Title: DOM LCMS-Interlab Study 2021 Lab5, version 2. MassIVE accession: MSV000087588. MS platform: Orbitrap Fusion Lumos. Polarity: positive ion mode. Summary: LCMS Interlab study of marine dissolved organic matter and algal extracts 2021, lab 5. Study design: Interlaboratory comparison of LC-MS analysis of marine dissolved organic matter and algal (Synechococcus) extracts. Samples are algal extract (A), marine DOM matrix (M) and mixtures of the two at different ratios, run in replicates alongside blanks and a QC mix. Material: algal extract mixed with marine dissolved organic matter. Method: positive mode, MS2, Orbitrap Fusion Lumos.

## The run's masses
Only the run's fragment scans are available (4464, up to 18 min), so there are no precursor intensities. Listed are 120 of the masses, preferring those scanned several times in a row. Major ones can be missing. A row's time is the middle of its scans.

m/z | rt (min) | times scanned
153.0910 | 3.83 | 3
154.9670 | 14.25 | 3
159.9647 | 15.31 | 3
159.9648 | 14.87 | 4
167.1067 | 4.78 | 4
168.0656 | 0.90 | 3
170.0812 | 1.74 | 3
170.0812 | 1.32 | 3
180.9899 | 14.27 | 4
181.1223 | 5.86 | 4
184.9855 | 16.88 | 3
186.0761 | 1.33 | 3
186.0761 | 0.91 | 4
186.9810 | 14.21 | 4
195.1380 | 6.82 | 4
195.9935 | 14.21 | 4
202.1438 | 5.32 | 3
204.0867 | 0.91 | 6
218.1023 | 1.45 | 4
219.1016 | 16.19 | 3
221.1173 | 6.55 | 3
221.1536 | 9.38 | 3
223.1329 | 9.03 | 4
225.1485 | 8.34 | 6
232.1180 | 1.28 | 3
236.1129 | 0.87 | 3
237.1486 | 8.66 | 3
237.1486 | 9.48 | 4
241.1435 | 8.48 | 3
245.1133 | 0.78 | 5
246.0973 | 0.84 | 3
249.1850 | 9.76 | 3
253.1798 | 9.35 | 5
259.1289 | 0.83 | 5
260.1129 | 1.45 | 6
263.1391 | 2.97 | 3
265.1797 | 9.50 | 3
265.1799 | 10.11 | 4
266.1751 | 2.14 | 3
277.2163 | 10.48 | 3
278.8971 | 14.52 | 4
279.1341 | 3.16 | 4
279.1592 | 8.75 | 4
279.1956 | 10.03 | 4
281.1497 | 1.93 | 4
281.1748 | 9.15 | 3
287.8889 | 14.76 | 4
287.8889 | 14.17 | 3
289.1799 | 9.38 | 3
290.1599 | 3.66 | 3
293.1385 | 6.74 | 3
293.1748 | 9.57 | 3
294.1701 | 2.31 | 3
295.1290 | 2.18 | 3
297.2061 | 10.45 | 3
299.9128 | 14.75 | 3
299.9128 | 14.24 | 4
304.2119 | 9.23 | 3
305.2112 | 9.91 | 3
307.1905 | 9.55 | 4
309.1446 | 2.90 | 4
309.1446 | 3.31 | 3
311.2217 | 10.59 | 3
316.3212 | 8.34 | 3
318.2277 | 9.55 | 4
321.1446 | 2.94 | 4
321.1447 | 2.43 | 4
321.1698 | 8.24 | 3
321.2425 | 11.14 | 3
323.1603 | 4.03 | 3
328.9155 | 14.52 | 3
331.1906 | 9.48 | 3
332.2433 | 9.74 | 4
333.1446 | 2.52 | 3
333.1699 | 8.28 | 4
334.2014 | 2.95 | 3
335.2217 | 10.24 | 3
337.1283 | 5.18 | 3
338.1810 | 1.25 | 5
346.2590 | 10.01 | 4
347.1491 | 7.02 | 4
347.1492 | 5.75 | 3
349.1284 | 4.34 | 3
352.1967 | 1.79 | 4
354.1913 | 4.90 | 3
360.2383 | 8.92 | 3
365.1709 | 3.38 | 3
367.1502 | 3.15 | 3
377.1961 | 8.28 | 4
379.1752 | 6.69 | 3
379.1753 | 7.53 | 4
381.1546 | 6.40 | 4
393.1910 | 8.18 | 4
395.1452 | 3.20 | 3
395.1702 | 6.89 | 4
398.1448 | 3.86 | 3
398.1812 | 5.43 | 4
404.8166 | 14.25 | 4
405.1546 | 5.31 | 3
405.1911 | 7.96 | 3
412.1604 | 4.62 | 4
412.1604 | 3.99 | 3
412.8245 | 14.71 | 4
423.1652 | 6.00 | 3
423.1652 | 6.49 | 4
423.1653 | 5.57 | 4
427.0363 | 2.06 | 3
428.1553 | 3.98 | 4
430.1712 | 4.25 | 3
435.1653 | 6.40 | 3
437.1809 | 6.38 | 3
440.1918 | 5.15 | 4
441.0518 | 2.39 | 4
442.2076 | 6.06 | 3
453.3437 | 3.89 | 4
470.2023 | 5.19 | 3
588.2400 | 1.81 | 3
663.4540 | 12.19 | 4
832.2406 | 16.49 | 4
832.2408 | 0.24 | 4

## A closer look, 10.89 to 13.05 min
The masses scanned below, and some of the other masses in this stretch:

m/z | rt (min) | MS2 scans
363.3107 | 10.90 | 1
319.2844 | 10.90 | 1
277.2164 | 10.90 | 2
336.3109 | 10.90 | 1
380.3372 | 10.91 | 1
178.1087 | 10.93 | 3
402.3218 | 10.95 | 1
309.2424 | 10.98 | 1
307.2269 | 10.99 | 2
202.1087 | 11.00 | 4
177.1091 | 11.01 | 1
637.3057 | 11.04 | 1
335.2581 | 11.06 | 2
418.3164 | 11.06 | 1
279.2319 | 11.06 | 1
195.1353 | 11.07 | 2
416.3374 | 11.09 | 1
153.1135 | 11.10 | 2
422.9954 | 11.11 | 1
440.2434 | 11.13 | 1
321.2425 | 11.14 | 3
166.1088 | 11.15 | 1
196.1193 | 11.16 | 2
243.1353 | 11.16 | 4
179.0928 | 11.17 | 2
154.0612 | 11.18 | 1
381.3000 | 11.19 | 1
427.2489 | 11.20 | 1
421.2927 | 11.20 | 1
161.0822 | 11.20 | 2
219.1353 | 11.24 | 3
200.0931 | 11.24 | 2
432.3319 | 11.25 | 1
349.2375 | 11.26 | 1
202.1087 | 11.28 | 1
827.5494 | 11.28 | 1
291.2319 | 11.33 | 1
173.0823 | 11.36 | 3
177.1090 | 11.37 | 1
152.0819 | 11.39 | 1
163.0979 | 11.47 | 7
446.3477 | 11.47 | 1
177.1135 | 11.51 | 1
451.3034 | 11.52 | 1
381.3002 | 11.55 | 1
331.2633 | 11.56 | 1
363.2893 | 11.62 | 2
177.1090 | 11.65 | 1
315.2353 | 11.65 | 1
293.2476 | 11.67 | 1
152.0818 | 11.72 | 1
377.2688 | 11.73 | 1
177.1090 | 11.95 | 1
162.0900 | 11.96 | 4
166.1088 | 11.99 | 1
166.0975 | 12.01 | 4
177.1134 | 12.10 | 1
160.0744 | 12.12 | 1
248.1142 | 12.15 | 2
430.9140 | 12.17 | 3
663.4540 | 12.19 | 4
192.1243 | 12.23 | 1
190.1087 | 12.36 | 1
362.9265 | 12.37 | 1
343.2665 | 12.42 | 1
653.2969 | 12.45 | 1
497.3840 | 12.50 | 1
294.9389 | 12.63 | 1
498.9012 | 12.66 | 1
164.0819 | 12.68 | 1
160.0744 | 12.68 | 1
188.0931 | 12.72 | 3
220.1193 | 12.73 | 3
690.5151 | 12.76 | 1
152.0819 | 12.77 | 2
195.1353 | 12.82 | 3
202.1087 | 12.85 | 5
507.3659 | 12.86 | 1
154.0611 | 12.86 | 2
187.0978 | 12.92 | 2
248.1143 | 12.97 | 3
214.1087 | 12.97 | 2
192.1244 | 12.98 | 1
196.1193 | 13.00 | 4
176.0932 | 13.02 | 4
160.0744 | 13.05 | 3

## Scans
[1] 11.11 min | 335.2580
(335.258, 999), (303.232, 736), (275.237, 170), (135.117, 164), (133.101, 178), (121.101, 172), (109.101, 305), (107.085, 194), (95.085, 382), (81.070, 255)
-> The ion is C21H35O3+. Confidence 1.00.
Peaks: 81.070 C6H9+ | 95.085 C7H11+ | 107.085 C8H11+ | 109.101 C8H13+ | 121.101 C9H13+ | 133.101 C10H13+ | 135.117 C10H15+ | 275.237 C19H31O+ (loss of C2H4O2) | 303.232 C20H31O2+ (loss of CH4O) | 335.258 C21H35O3+ precursor

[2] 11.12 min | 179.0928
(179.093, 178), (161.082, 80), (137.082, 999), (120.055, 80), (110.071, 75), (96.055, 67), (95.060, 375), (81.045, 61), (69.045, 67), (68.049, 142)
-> The ion is C8H11N4O+. Confidence 1.00.
Peaks: 68.049 C4H6N+ | 69.045 C3H5N2+ | 81.045 C4H5N2+ (loss of C4H6N2O) | 95.060 C5H7N2+ (loss of C3H4N2O) | 96.055 C4H6N3+ (loss of C4H5NO) | 110.071 C5H8N3+ (loss of C3H3NO) | 120.055 C6H6N3+ (loss of C2H5NO) | 137.082 C6H9N4+ (loss of C2H2O) | 161.082 C8H9N4+ (loss of H2O) | 179.093 C8H11N4O+ precursor

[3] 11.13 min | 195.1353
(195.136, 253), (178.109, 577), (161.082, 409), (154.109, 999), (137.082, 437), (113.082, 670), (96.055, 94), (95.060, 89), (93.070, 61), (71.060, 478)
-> The ion is C8H15N6+. Confidence 0.99.
Peaks: 71.060 C3H7N2+ | 95.060 C5H7N2+ | 96.055 C4H6N3+ (loss of C4H9N3) | 113.082 C4H9N4+ (loss of C4H6N2) | 137.082 C6H9N4+ (loss of C2H6N2) | 154.109 C6H12N5+ (loss of C2H3N) | 178.109 C8H12N5+ (loss of NH3) | 195.136 C8H15N6+ precursor

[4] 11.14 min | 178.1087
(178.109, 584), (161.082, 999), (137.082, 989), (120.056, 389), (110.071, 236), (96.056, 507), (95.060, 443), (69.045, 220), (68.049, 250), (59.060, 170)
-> The ion is C8H12N5+. Confidence 1.00.
Peaks: 59.060 C2H7N2+ | 68.049 C4H6N+ | 69.045 C3H5N2+ | 95.060 C5H7N2+ (loss of C3H5N3) | 96.056 C4H6N3+ (loss of C4H6N2) | 110.071 C5H8N3+ (loss of C3H4N2) | 120.056 C6H6N3+ (loss of C2H6N2) | 137.082 C6H9N4+ (loss of C2H3N) | 161.082 C8H9N4+ (loss of NH3) | 178.109 C8H12N5+ precursor

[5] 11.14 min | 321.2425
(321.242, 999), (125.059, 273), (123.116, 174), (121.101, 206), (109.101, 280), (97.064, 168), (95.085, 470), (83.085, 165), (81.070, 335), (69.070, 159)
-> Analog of FA 18:3 methyl ester; mass difference +27.9949, +CO. (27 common, 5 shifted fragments) So [M+H]+ of C20H32O3. The formula is firmer than the structure.
Peaks: 69.070 C5H9+ | 81.070 C6H9+ | 83.085 C6H11+ | 95.085 C7H11+ | 97.064 C6H9O+ | 109.101 C8H13+ | 121.101 C9H13+ | 123.116 C9H15+ | 125.059 C7H9O2+ | 321.242 C20H33O3+ precursor

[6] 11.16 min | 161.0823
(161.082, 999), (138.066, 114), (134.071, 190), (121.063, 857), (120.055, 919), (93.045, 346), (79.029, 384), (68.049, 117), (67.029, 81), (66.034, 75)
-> The ion is C8H9N4+. Confidence 1.00.
Peaks: 66.034 C4H4N+ (loss of C4H5N3) | 67.029 C3H3N2+ (loss of C5H6N2) | 68.049 C4H6N+ (loss of C4H3N3) | 79.029 C4H3N2+ (loss of C4H6N2) | 93.045 C5H5N2+ (loss of C3H4N2) | 120.055 C6H6N3+ (loss of C2H3N) | 121.063 C6H7N3+• | 134.071 C7H8N3+ (loss of HCN) | 161.082 C8H9N4+ precursor

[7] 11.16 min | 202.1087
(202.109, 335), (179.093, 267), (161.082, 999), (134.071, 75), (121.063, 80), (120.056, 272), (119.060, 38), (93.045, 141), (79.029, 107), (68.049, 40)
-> The ion is C10H12N5+. Confidence 0.99.
Peaks: 68.049 C4H6N+ | 79.029 C4H3N2+ | 93.045 C5H5N2+ | 120.056 C6H6N3+ (loss of C4H6N2) | 134.071 C7H8N3+ (loss of C3H4N2) | 161.082 C8H9N4+ (loss of C2H3N) | 202.109 C10H12N5+ precursor

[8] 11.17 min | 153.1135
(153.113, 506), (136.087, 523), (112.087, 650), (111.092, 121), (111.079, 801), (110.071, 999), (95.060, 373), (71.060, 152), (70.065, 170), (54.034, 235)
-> The ion is C7H13N4+. Confidence 1.00.
Peaks: 54.034 C3H4N+ (loss of C4H9N3) | 70.065 C4H8N+ (loss of C3H5N3) | 71.060 C3H7N2+ (loss of C4H6N2) | 95.060 C5H7N2+ (loss of C2H6N2) | 110.071 C5H8N3+ (loss of C2H5N) | 111.092 C6H11N2+ (loss of CH2N2) | 112.087 C5H10N3+ (loss of C2H3N) | 136.087 C7H10N3+ (loss of NH3) | 153.113 C7H13N4+ precursor

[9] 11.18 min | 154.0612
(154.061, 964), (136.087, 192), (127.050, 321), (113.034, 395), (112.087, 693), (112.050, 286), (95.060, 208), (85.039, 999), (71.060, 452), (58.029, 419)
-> The ion is C6H8N3O2+. Confidence 0.98.
Peaks: 58.029 C2H4NO+ (loss of C4H4N2O) | 71.060 C3H7N2+ (loss of C3HNO2) | 85.039 C3H5N2O+ (loss of C3H3NO) | 95.060 C5H7N2+ (loss of CHNO2) | 112.050 C4H6N3O+ (loss of C2H2O) | 113.034 C4H5N2O2+ (loss of C2H3N) | 127.050 C5H7N2O2+ (loss of HCN) | 154.061 C6H8N3O2+ precursor

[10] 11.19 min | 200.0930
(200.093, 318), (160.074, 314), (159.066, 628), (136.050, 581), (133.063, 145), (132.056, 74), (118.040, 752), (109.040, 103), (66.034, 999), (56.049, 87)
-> The ion is C10H10N5+. Confidence 1.00.
Peaks: 56.049 C3H6N+ | 66.034 C4H4N+ | 118.040 C6H4N3+ (loss of C4H6N2) | 132.056 C7H6N3+ (loss of C3H4N2) | 133.063 C7H7N3+• | 159.066 C8H7N4+ (loss of C2H3N) | 160.074 C8H8N4+• | 200.093 C10H10N5+ precursor

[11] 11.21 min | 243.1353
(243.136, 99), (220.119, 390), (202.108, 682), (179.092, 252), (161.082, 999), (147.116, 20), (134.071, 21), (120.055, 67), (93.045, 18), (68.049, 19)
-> The ion is C12H15N6+. This ion alone may not settle the call. Confidence 0.97.
Peaks: 120.055 C6H6N3+ | 161.082 C8H9N4+ (loss of C4H6N2) | 202.108 C10H12N5+ (loss of C2H3N) | 243.136 C12H15N6+ precursor

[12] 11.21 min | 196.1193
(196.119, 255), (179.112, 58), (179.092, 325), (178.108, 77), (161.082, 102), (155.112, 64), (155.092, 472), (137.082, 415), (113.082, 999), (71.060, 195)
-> The ion is C8H14N5O+. Confidence 0.99.
Peaks: 71.060 C3H7N2+ | 113.082 C4H9N4+ (loss of C4H5NO) | 137.082 C6H9N4+ (loss of C2H5NO) | 155.092 C6H11N4O+ (loss of C2H3N) | 161.082 C8H9N4+ (loss of H2O + NH3) | 178.108 C8H12N5+ (loss of H2O) | 179.092 C8H11N4O+ (loss of NH3) | 196.119 C8H14N5O+ precursor

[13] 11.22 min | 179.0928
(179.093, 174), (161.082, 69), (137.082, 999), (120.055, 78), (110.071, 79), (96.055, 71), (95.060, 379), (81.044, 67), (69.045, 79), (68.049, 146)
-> The ion is C8H11N4O+. Confidence 1.00.
Peaks: 68.049 C4H6N+ | 69.045 C3H5N2+ | 81.044 C4H5N2+ (loss of C4H6N2O) | 95.060 C5H7N2+ (loss of C3H4N2O) | 96.055 C4H6N3+ (loss of C4H5NO) | 110.071 C5H8N3+ (loss of C3H3NO) | 120.055 C6H6N3+ (loss of C2H5NO) | 137.082 C6H9N4+ (loss of C2H2O) | 161.082 C8H9N4+ (loss of H2O) | 179.093 C8H11N4O+ precursor

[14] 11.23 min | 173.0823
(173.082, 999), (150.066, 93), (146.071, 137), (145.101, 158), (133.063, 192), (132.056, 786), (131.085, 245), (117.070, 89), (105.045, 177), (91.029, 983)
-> The ion is C9H9N4+. Confidence 0.96.
Peaks: 91.029 C5H3N2+ (loss of C4H6N2) | 105.045 C6H5N2+ (loss of C3H4N2) | 132.056 C7H6N3+ (loss of C2H3N) | 133.063 C7H7N3+• | 146.071 C8H8N3+ (loss of HCN) | 173.082 C9H9N4+ precursor

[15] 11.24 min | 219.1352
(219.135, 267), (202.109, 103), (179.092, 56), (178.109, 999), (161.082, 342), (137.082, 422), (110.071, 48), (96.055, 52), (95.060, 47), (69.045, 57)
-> The ion is C10H15N6+. Confidence 1.00.
Peaks: 69.045 C3H5N2+ | 95.060 C5H7N2+ | 96.055 C4H6N3+ | 110.071 C5H8N3+ | 137.082 C6H9N4+ (loss of C4H6N2) | 161.082 C8H9N4+ (loss of C2H6N2) | 178.109 C8H12N5+ (loss of C2H3N) | 202.109 C10H12N5+ (loss of NH3) | 219.135 C10H15N6+ precursor

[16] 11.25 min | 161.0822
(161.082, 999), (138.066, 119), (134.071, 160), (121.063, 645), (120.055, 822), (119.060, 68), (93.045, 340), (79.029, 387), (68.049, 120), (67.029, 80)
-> The ion is C8H9N4+. Confidence 1.00.
Peaks: 67.029 C3H3N2+ (loss of C5H6N2) | 68.049 C4H6N+ (loss of C4H3N3) | 79.029 C4H3N2+ (loss of C4H6N2) | 93.045 C5H5N2+ (loss of C3H4N2) | 119.060 C7H7N2+ (loss of CH2N2) | 120.055 C6H6N3+ (loss of C2H3N) | 121.063 C6H7N3+• | 134.071 C7H8N3+ (loss of HCN) | 161.082 C8H9N4+ precursor

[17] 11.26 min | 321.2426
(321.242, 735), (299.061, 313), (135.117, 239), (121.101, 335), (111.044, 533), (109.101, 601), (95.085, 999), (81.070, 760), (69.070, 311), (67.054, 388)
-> The ion is C20H33O3+. Confidence 1.00.
Peaks: 67.054 C5H7+ | 69.070 C5H9+ | 81.070 C6H9+ | 95.085 C7H11+ | 109.101 C8H13+ | 111.044 C6H7O2+ | 121.101 C9H13+ | 135.117 C10H15+ | 321.242 C20H33O3+ precursor

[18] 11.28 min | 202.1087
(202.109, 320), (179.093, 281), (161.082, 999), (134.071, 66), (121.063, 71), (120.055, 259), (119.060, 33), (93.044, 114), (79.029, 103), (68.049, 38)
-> The ion is C10H12N5+. Confidence 0.99.
Peaks: 79.029 C4H3N2+ | 93.044 C5H5N2+ | 120.055 C6H6N3+ (loss of C4H6N2) | 134.071 C7H8N3+ (loss of C3H4N2) | 161.082 C8H9N4+ (loss of C2H3N) | 202.109 C10H12N5+ precursor

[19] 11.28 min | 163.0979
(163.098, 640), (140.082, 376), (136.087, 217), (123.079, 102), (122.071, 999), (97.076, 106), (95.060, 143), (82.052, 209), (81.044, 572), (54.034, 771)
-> The ion is C8H11N4+. Confidence 1.00.
Peaks: 54.034 C3H4N+ | 81.044 C4H5N2+ (loss of C4H6N2) | 95.060 C5H7N2+ (loss of C3H4N2) | 97.076 C5H9N2+ (loss of C3H2N2) | 122.071 C6H8N3+ (loss of C2H3N) | 123.079 C6H9N3+• | 136.087 C7H10N3+ (loss of HCN) | 163.098 C8H11N4+ precursor

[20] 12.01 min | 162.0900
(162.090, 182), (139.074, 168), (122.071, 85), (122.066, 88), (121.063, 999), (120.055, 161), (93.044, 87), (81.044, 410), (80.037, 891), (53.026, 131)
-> Fragments with one fitting formula: 122.071 C6H8N3+, 120.055 C6H6N3+, 93.044 C5H5N2+. Formula: undetermined. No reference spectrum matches.

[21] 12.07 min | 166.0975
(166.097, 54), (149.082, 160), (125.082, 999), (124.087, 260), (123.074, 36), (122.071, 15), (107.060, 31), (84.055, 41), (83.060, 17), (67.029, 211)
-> Best ion formula, uncertain: C8H12N3O+. The call may need more than this one scan. Much of the strong signal is not assigned to this ion.

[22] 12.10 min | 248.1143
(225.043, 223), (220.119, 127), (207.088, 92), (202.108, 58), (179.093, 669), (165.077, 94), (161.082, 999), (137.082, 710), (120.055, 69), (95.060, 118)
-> Best ion formula, uncertain: C11H14N5O2+. Confidence 0.51.
Peaks: 95.060 C5H7N2+ | 120.055 C6H6N3+ | 137.082 C6H9N4+ | 161.082 C8H9N4+ (loss of C3H5NO2) | 165.077 C7H9N4O+ (loss of C4H5NO) | 179.093 C8H11N4O+ (loss of C3H3NO) | 202.108 C10H12N5+ (loss of CH2O2) | 207.088 C9H11N4O2+ (loss of C2H3N) | 220.119 C10H14N5O+ (loss of CO)

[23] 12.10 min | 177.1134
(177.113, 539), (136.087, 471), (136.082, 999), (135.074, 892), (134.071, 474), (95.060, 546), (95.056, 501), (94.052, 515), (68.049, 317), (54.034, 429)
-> Best ion formula, uncertain: C9H13N4+. Confidence 0.82.
Peaks: 54.034 C3H4N+ | 68.049 C4H6N+ | 94.052 C5H6N2+• | 95.060 C5H7N2+ (loss of C4H6N2) | 134.071 C7H8N3+ (loss of C2H5N) | 136.087 C7H10N3+ (loss of C2H3N) | 177.113 C9H13N4+ precursor

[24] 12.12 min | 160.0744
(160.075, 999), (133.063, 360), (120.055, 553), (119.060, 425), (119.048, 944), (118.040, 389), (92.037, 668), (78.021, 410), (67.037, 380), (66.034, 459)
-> Losses from the precursor: HCN to 133.063. Fragments with one fitting formula: 120.055 C6H6N3+, 119.060 C7H7N2+, 118.040 C6H4N3+, 66.034 C4H4N+. Formula: undetermined. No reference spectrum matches.

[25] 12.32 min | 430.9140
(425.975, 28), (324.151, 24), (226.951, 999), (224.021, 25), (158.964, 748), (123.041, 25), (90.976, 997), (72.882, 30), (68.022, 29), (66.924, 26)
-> Likely salt cluster ion. Confidence 0.84.

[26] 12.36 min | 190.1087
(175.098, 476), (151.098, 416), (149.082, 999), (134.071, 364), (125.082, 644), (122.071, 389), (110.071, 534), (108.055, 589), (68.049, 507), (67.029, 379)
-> The ion is C9H12N5+. A better scan would help confirm this. Confidence 0.97.
Peaks: 67.029 C3H3N2+ | 68.049 C4H6N+ | 108.055 C5H6N3+ (loss of C4H6N2) | 110.071 C5H8N3+ (loss of C4H4N2) | 122.071 C6H8N3+ (loss of C3H4N2) | 125.082 C5H9N4+ (loss of C4H3N) | 134.071 C7H8N3+ (loss of C2H4N2) | 149.082 C7H9N4+ (loss of C2H3N) | 151.098 C7H11N4+ (loss of C2HN)

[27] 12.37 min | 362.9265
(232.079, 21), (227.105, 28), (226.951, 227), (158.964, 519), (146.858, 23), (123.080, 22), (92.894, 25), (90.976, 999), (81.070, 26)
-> Likely salt cluster ion. Confidence 0.80.

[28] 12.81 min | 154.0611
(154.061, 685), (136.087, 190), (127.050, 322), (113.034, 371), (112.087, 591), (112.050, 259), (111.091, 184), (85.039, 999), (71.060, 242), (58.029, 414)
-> The ion is C6H8N3O2+. Confidence 0.98.
Peaks: 58.029 C2H4NO+ (loss of C4H4N2O) | 71.060 C3H7N2+ (loss of C3HNO2) | 85.039 C3H5N2O+ (loss of C3H3NO) | 112.050 C4H6N3O+ (loss of C2H2O) | 113.034 C4H5N2O2+ (loss of C2H3N) | 127.050 C5H7N2O2+ (loss of HCN) | 154.061 C6H8N3O2+ precursor

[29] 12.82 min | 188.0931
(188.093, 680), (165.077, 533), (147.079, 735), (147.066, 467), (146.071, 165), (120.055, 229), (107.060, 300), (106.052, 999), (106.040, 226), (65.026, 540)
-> The ion is C9H10N5+. Confidence 0.98.
Peaks: 65.026 C4H3N+• | 106.040 C5H4N3+ (loss of C4H6N2) | 106.052 C6H6N2+• | 107.060 C6H7N2+ (loss of C3H3N3) | 120.055 C6H6N3+ (loss of C3H4N2) | 146.071 C8H8N3+ (loss of CH2N2) | 147.066 C7H7N4+ (loss of C2H3N) | 147.079 C8H9N3+• | 188.093 C9H10N5+ precursor

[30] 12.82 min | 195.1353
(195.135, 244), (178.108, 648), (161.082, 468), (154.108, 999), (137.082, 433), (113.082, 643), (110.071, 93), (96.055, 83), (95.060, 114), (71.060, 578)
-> The ion is C8H15N6+. Confidence 0.99.
Peaks: 71.060 C3H7N2+ | 95.060 C5H7N2+ | 96.055 C4H6N3+ (loss of C4H9N3) | 110.071 C5H8N3+ (loss of C3H7N3) | 113.082 C4H9N4+ (loss of C4H6N2) | 137.082 C6H9N4+ (loss of C2H6N2) | 154.108 C6H12N5+ (loss of C2H3N) | 178.108 C8H12N5+ (loss of NH3) | 195.135 C8H15N6+ precursor

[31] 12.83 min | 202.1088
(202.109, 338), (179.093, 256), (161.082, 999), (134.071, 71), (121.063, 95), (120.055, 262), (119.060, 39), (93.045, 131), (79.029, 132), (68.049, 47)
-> The ion is C10H12N5+. Confidence 0.99.
Peaks: 68.049 C4H6N+ | 79.029 C4H3N2+ | 93.045 C5H5N2+ | 120.055 C6H6N3+ (loss of C4H6N2) | 134.071 C7H8N3+ (loss of C3H4N2) | 161.082 C8H9N4+ (loss of C2H3N) | 202.109 C10H12N5+ precursor

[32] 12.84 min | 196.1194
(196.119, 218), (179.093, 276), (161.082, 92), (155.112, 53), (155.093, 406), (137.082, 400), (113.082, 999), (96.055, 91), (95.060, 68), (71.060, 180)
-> The ion is C8H14N5O+. Confidence 0.99.
Peaks: 71.060 C3H7N2+ | 95.060 C5H7N2+ | 96.055 C4H6N3+ | 113.082 C4H9N4+ (loss of C4H5NO) | 137.082 C6H9N4+ (loss of C2H5NO) | 155.093 C6H11N4O+ (loss of C2H3N) | 161.082 C8H9N4+ (loss of H2O + NH3) | 179.093 C8H11N4O+ (loss of NH3) | 196.119 C8H14N5O+ precursor

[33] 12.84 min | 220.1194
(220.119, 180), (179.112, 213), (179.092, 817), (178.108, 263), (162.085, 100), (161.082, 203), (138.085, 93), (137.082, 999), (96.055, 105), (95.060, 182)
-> The ion is C10H14N5O+. This ion alone may not settle the call. Confidence 0.98.
Peaks: 95.060 C5H7N2+ | 96.055 C4H6N3+ | 137.082 C6H9N4+ (loss of C4H5NO) | 161.082 C8H9N4+ (loss of C2H5NO) | 178.108 C8H12N5+ (loss of C2H2O) | 179.092 C8H11N4O+ (loss of C2H3N) | 220.119 C10H14N5O+ precursor

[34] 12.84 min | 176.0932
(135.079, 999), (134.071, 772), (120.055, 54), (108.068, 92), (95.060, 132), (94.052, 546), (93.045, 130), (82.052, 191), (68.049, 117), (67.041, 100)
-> The ion is C8H10N5+. Confidence 0.99.
Peaks: 68.049 C4H6N+ | 93.045 C5H5N2+ (loss of C3H5N3) | 94.052 C5H6N2+• | 95.060 C5H7N2+ (loss of C3H3N3) | 120.055 C6H6N3+ (loss of C2H4N2) | 134.071 C7H8N3+ (loss of CH2N2) | 135.079 C7H9N3+•

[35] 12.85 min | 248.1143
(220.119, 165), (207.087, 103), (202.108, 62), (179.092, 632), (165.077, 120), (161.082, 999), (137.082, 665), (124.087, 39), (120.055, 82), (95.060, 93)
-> Best ion formula, uncertain: C11H14N5O2+. Confidence 0.61.
Peaks: 95.060 C5H7N2+ | 120.055 C6H6N3+ | 137.082 C6H9N4+ | 161.082 C8H9N4+ (loss of C3H5NO2) | 165.077 C7H9N4O+ (loss of C4H5NO) | 179.092 C8H11N4O+ (loss of C3H3NO) | 202.108 C10H12N5+ (loss of CH2O2) | 207.087 C9H11N4O2+ (loss of C2H3N) | 220.119 C10H14N5O+ (loss of CO)

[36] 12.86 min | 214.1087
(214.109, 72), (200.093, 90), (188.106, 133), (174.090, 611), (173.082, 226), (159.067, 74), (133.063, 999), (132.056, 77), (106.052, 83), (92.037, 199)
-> The ion is C11H12N5+. Confidence 0.96.
Peaks: 92.037 C5H4N2+• | 132.056 C7H6N3+ (loss of C4H6N2) | 133.063 C7H7N3+• | 159.067 C8H7N4+ (loss of C3H5N) | 173.082 C9H9N4+ (loss of C2H3N) | 174.090 C9H10N4+• | 188.106 C10H12N4+• | 200.093 C10H10N5+ (loss of CH2) | 214.109 C11H12N5+ precursor

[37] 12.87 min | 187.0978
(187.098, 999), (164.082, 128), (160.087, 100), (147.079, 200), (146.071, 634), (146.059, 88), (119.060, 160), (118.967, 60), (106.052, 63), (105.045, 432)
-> The ion is C10H11N4+. Confidence 0.99.
Peaks: 105.045 C6H5N2+ (loss of C4H6N2) | 119.060 C7H7N2+ (loss of C3H4N2) | 146.059 C7H6N4+• | 146.071 C8H8N3+ (loss of C2H3N) | 147.079 C8H9N3+• | 160.087 C9H10N3+ (loss of HCN) | 187.098 C10H11N4+ precursor

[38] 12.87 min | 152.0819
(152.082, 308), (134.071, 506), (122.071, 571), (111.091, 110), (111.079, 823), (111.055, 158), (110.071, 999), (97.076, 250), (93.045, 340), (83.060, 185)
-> The ion is C7H10N3O+. Confidence 0.94.
Peaks: 83.060 C4H7N2+ (loss of C3H3NO) | 93.045 C5H5N2+ (loss of C2H5NO) | 97.076 C5H9N2+ (loss of C2HNO) | 110.071 C5H8N3+ (loss of C2H2O) | 111.055 C5H7N2O+ (loss of C2H3N) | 122.071 C6H8N3+ (loss of CH2O) | 134.071 C7H8N3+ (loss of H2O) | 152.082 C7H10N3O+ precursor

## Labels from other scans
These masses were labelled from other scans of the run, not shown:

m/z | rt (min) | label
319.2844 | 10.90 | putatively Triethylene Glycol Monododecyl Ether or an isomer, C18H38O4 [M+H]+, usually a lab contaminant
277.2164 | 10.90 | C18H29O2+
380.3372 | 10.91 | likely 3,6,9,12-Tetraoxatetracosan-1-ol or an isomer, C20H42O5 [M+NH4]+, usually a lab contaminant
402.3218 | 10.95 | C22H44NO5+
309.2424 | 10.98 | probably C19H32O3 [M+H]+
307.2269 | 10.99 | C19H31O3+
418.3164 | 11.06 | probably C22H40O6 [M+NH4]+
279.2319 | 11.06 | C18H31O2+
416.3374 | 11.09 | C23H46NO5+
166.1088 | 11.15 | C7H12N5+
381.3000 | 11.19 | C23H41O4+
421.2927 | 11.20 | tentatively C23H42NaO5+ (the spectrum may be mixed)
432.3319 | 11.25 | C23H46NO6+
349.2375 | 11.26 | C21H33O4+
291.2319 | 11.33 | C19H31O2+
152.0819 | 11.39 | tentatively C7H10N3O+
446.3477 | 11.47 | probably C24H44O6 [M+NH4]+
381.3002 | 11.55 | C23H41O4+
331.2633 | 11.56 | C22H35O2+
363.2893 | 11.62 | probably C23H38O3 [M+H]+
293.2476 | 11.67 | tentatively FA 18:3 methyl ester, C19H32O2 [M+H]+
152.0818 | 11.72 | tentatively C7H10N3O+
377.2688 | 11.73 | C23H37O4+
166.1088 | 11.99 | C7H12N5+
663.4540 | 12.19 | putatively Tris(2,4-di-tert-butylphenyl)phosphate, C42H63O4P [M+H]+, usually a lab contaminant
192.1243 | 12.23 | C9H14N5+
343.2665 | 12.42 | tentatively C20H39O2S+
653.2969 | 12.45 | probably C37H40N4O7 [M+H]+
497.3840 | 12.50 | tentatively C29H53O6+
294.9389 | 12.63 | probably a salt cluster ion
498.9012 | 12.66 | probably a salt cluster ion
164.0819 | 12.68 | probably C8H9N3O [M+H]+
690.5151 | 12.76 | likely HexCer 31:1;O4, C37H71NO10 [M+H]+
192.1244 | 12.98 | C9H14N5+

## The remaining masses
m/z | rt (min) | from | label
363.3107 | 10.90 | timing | probably [M+H]+ of the molecule that gives 380.3372 (likely 3,6,9,12-Tetraoxatetracosan-1-ol or an isomer), usually a lab contaminant
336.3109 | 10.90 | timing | probably [M+NH4]+ of the molecule that gives 319.2844 (putatively Triethylene Glycol Monododecyl Ether or an isomer), usually a lab contaminant
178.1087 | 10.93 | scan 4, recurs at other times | C8H12N5+ (perhaps background, or a peak's tail)
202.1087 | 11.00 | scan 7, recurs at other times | C10H12N5+ (perhaps background, or a peak's tail)
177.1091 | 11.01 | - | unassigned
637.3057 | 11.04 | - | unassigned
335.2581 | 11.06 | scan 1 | C21H35O3+
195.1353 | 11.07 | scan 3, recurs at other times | C8H15N6+ (perhaps background, or a peak's tail)
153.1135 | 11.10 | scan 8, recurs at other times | C7H13N4+ (perhaps background, or a peak's tail)
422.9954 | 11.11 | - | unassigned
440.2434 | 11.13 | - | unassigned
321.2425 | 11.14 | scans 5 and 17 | probably C20H32O3 [M+H]+
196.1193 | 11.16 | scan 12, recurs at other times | C8H14N5O+ (perhaps background, or a peak's tail)
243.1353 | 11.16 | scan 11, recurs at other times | probably C12H15N6+ (perhaps background, or a peak's tail)
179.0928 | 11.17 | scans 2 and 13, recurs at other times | C8H11N4O+ (perhaps background, or a peak's tail)
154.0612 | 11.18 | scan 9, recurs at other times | C6H8N3O2+ (perhaps background, or a peak's tail)
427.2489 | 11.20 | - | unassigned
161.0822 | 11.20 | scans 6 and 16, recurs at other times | C8H9N4+ (perhaps background, or a peak's tail)
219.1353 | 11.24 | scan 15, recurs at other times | C10H15N6+ (perhaps background, or a peak's tail)
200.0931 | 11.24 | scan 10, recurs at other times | C10H10N5+ (perhaps background, or a peak's tail)
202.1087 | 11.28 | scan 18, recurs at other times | C10H12N5+ (perhaps background, or a peak's tail)
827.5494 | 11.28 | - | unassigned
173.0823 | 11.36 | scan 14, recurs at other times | C9H9N4+ (perhaps background, or a peak's tail)
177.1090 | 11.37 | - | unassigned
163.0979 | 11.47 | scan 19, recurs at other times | C8H11N4+ (perhaps background, or a peak's tail)
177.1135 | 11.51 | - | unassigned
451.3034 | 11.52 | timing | probably [M+Na]+ of the molecule that gives 446.3477 (C24H44O6)
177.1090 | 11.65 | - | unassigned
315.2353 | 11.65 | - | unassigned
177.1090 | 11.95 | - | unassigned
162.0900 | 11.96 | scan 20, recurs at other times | unassigned (perhaps background, or a peak's tail)
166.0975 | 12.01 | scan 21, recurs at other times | tentatively C8H12N3O+ (the spectrum may be mixed) (perhaps background, or a peak's tail)
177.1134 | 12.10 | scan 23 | tentatively C9H13N4+
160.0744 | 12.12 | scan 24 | unassigned
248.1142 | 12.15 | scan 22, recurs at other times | tentatively C11H14N5O2+ (perhaps background, or a peak's tail)
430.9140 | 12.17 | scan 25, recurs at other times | probably a salt cluster ion (perhaps background, or a peak's tail)
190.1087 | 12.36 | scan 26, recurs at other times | probably C9H12N5+ (perhaps background, or a peak's tail)
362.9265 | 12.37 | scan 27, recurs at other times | probably a salt cluster ion (perhaps background, or a peak's tail)
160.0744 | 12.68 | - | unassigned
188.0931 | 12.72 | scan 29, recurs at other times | C9H10N5+ (perhaps background, or a peak's tail)
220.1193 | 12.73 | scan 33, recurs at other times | probably C10H14N5O+ (perhaps background, or a peak's tail)
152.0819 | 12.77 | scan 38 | C7H10N3O+
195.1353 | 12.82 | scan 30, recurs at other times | C8H15N6+ (perhaps background, or a peak's tail)
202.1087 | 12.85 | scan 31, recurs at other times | C10H12N5+ (perhaps background, or a peak's tail)
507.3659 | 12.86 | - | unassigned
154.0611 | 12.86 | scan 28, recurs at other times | C6H8N3O2+ (perhaps background, or a peak's tail)
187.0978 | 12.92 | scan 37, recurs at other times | C10H11N4+ (perhaps background, or a peak's tail)
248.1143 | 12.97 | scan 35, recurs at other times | tentatively C11H14N5O2+ (perhaps background, or a peak's tail)
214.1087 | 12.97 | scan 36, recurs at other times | C11H12N5+ (perhaps background, or a peak's tail)
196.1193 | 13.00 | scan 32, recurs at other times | C8H14N5O+ (perhaps background, or a peak's tail)
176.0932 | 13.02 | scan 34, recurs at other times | C8H10N5+ (perhaps background, or a peak's tail)
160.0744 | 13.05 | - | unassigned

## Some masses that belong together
- At 10.90 min, 2 masses probably come from one molecule, putatively Triethylene Glycol Monododecyl Ether or an isomer (C18H38O4), usually a lab contaminant: 319.2844 [M+H]+ and 336.3109 [M+NH4]+.
- At 10.91 min, 2 masses probably come from one molecule, likely 3,6,9,12-Tetraoxatetracosan-1-ol or an isomer (C20H42O5), usually a lab contaminant: 380.3372 [M+NH4]+ and 363.3107 [M+H]+.
- At 11.47 min, 2 masses probably come from one molecule, C24H44O6: 446.3477 [M+NH4]+ and 451.3034 [M+Na]+.